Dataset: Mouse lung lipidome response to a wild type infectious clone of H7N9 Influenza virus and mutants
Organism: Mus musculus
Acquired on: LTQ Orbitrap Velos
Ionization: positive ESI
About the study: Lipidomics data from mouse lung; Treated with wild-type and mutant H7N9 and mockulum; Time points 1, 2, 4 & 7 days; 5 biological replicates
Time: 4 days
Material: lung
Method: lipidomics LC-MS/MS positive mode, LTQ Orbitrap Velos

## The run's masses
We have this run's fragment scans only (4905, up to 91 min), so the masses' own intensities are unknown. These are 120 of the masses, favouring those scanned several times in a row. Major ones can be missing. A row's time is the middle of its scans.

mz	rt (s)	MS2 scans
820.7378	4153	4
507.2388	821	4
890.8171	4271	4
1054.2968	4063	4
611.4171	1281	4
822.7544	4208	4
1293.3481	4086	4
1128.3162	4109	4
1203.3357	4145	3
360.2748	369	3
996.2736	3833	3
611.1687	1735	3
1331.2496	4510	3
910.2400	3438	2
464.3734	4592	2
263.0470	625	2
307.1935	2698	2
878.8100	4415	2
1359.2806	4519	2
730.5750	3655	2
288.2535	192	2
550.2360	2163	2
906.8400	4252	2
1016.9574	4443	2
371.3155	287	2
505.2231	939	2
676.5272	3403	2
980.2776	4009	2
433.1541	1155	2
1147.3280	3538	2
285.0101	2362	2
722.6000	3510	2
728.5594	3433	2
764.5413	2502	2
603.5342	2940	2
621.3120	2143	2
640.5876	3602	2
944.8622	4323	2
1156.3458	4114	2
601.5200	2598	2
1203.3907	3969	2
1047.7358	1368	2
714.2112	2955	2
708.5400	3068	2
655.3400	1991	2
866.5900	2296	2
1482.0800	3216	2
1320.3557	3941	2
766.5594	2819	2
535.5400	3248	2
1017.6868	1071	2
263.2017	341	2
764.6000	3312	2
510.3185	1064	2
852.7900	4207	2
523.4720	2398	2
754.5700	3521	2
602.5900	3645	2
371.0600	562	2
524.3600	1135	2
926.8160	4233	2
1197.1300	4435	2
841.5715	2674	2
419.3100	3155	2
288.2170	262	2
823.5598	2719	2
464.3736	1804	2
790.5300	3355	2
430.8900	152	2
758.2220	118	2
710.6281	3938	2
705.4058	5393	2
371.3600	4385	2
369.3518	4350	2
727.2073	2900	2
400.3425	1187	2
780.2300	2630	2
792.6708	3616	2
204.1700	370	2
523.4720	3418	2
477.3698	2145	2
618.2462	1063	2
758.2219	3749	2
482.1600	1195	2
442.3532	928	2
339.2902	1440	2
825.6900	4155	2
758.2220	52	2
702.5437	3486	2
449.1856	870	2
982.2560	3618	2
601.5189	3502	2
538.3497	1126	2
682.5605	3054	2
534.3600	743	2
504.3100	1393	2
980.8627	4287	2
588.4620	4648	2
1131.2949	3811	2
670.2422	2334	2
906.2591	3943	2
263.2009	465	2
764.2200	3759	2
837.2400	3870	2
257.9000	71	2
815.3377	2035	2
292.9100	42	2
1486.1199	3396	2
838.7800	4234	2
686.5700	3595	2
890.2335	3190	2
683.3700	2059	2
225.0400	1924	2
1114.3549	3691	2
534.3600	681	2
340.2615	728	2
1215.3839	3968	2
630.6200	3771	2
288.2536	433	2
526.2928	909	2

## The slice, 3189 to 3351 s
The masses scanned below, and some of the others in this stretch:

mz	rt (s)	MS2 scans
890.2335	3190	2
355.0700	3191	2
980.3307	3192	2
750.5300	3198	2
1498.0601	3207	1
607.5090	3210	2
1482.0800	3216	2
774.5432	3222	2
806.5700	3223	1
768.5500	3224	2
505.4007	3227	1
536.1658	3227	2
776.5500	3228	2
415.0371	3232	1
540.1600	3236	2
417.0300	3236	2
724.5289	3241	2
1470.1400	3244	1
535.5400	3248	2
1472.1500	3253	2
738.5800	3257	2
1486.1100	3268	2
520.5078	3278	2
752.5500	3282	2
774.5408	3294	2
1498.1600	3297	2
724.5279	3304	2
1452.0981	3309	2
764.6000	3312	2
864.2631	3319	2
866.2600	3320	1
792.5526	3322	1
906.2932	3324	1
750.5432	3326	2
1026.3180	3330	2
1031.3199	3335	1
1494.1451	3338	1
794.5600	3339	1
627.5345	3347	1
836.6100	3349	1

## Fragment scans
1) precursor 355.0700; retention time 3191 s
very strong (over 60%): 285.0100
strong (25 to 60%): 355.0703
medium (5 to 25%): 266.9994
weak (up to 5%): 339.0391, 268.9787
Reads as siloxane background ion.

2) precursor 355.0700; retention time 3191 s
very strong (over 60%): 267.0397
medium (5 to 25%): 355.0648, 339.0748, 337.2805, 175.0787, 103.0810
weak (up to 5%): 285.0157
Reads as siloxane background ion. This scan alone may not settle the call.

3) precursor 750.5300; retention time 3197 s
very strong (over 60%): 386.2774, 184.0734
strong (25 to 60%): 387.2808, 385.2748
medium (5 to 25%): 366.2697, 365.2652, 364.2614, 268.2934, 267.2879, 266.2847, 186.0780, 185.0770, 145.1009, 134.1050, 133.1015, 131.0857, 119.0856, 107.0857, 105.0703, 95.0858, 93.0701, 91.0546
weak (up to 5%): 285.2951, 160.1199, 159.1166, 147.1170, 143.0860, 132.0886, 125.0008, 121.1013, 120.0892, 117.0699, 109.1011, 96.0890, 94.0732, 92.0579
Low-mass fragments fit 145.1009 C11H13+, 133.1015 C10H13+, 131.0857 C10H11+, 119.0856 C9H11+, 107.0857 C8H11+, 105.0703 C8H9+, 95.0858 C7H11+, 93.0701 C7H9+, 91.0546 C7H7+. Possible markers: 91.0546 (benzyl or tropylium).

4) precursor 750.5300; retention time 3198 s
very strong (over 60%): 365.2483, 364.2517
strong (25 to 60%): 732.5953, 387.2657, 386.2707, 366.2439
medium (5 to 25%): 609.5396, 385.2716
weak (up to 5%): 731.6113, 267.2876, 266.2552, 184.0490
Ranked ion formulas (unconfirmed): C39H77NO10P+, score 0.21.

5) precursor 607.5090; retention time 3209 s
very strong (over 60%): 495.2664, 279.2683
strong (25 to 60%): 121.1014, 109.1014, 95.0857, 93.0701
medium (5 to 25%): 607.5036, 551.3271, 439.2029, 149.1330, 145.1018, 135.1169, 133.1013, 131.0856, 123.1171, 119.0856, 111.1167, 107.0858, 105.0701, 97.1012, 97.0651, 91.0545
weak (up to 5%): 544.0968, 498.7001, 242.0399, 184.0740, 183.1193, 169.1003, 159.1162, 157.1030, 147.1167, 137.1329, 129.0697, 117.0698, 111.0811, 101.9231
Tentative composition C41H67O3+.
Peak formulas, by exact mass: 91.0545 C7H7+ | 93.0701 C7H9+ | 95.0857 C7H11+ | 97.0651 C6H9O+ | 97.1012 C7H13+ | 105.0701 C8H9+ | 107.0858 C8H11+ | 109.1014 C8H13+ | 111.1167 C8H15+ | 119.0856 C9H11+ | 121.1014 C9H13+ | 123.1171 C9H15+ | 131.0856 C10H11+ | 133.1013 C10H13+ | 135.1169 C10H15+ | 137.1329 C10H17+ | 145.1018 C11H13+ | 149.1330 C11H17+ | 159.1162 C12H15+ | 279.2683 C19H35O+ | 607.5036 C41H67O3+ precursor

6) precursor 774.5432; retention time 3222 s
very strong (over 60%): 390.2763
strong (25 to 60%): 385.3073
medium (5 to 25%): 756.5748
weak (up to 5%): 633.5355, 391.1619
Ion formula C45H77NO7P+; adduct and structure open. Class: Glycerophospholipids. This scan alone may not settle the call.
Peak formulas, by exact mass: 390.2763 C20H41NO4P+

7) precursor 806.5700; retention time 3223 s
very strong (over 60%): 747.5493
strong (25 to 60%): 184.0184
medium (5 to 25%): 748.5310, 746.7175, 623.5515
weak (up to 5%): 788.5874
Tentative composition C44H82NNaO8P+. Another ion of the same compound would help confirm this.

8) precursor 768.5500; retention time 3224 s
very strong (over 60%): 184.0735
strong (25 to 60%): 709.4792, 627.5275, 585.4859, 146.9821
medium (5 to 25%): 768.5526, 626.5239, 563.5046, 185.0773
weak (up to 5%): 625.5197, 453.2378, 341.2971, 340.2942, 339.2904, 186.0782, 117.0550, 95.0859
Tentative composition C41H80NNaO8P+.
Peak formulas, by exact mass: 146.9821 C2H5NaO4P+ | 339.2904 C21H39O3+ | 563.5046 C36H67O4+ | 626.5239 C35H74NNaO4P+ | 709.4792 C38H71NaO8P+ (C3H9N lost) | 768.5526 C41H80NNaO8P+ precursor

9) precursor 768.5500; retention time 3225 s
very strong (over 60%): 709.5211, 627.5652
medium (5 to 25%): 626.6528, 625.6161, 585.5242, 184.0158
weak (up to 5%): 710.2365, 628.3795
Tentative composition C41H80NNaO8P+. This scan alone may not settle the call.

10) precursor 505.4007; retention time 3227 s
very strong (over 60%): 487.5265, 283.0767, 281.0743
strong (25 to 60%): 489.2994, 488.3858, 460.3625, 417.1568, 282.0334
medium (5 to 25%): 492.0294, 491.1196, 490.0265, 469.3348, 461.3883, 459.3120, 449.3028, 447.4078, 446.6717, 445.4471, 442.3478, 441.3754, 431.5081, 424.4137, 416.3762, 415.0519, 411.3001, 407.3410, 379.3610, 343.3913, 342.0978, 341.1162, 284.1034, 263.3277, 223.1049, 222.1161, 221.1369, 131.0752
Reads as siloxane background ion. This scan alone may not settle the call.

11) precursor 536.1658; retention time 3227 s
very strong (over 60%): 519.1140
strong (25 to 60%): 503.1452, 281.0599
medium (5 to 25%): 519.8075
Reads as siloxane background ion. This scan alone may not settle the call.

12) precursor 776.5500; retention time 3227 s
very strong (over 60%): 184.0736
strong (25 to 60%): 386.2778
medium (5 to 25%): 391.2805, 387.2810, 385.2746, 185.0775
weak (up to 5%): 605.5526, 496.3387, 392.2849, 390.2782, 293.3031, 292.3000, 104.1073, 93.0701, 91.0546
Tentative composition C45H77NO7P+. The selected precursor is its M+2 isotope peak.

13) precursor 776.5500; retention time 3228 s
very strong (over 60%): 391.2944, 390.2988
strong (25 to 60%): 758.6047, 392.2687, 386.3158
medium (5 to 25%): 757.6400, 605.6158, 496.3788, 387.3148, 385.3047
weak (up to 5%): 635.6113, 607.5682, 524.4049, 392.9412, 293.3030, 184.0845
Tentative composition C45H77NO7P+. The selected precursor is its M+2 isotope peak.

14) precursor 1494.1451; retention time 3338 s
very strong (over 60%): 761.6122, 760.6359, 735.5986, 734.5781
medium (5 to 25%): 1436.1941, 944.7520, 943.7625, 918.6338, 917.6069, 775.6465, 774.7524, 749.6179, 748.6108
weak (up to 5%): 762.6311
Tentative composition C80H164N2NaO16P2+. Another ion of the same compound would help confirm this. Some main peaks are unassigned, so the spectrum may be mixed.

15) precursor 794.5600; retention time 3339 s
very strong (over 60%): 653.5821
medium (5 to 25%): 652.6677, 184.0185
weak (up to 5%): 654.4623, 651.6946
Tentative composition C45H79NO8P+. The selected precursor is its M+2 isotope peak.

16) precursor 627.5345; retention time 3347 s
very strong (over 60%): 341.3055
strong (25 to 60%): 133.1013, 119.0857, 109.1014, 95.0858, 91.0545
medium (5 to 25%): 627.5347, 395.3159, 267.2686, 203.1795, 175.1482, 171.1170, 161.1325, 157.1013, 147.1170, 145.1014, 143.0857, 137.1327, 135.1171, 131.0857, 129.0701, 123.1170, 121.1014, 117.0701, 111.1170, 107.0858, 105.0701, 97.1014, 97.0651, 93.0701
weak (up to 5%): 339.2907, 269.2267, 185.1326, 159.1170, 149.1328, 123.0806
Tentative composition C41H71O4+.
Peak formulas, by exact mass: 91.0545 C7H7+ | 93.0701 C7H9+ | 95.0858 C7H11+ | 97.0651 C6H9O+ | 97.1014 C7H13+ | 105.0701 C8H9+ | 107.0858 C8H11+ | 109.1014 C8H13+ | 111.1170 C8H15+ | 117.0701 C9H9+ | 119.0857 C9H11+ | 121.1014 C9H13+ | 123.1170 C9H15+ | 129.0701 C10H9+ | 131.0857 C10H11+ | 133.1013 C10H13+ | 135.1171 C10H15+ | 137.1327 C10H17+ | 143.0857 C11H11+ | 145.1014 C11H13+ | 147.1170 C11H15+ | 157.1013 C12H13+ | 161.1325 C12H17+ | 171.1170 C13H15+ | 175.1482 C13H19+ | 185.1326 C14H17+ | 203.1795 C15H23+ | 267.2686 C18H35O+ | 269.2267 C20H29+ | 341.3055 C21H41O3+ | 395.3159 C24H43O4+ | 627.5347 C41H71O4+ precursor

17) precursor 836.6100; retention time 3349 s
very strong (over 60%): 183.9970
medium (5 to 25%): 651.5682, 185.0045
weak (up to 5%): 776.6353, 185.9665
Tentative composition C44H86NO13+. This scan alone may not settle the call. Some main peaks are unassigned, so the spectrum may be mixed.

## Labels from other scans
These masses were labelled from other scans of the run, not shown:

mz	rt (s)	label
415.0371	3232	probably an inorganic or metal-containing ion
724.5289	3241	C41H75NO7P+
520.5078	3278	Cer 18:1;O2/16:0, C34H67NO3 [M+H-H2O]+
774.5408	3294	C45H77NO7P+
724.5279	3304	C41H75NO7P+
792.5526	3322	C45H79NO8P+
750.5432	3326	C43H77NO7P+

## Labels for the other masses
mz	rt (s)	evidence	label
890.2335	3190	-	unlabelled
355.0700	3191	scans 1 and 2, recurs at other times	probably a siloxane background ion (perhaps background, or a peak's tail)
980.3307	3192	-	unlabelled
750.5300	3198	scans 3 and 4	unlabelled
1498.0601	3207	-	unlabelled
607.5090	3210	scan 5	tentatively C41H67O3+
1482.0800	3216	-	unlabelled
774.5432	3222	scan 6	probably C45H77NO7P+
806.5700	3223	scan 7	tentatively C44H82NNaO8P+
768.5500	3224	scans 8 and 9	tentatively C41H80NNaO8P+
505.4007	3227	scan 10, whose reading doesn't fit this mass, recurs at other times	unlabelled (perhaps background, or a peak's tail)
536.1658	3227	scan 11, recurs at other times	probably a siloxane background ion (perhaps background, or a peak's tail)
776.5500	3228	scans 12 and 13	perhaps an isotope peak of C45H77NO7P+
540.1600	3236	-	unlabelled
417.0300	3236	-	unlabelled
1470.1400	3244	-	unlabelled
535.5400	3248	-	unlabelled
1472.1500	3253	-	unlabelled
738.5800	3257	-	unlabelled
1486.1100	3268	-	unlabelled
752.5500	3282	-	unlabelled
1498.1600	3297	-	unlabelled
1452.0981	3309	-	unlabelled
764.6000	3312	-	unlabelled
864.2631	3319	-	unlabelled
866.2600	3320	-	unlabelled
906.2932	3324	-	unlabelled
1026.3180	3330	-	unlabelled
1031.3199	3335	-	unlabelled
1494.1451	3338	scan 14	tentatively C80H164N2NaO16P2+ (the spectrum may be mixed)
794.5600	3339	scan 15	perhaps an isotope peak of C45H79NO8P+
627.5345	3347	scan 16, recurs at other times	tentatively C41H71O4+ (perhaps background, or a peak's tail)
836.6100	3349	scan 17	tentatively C44H86NO13+ (the spectrum may be mixed)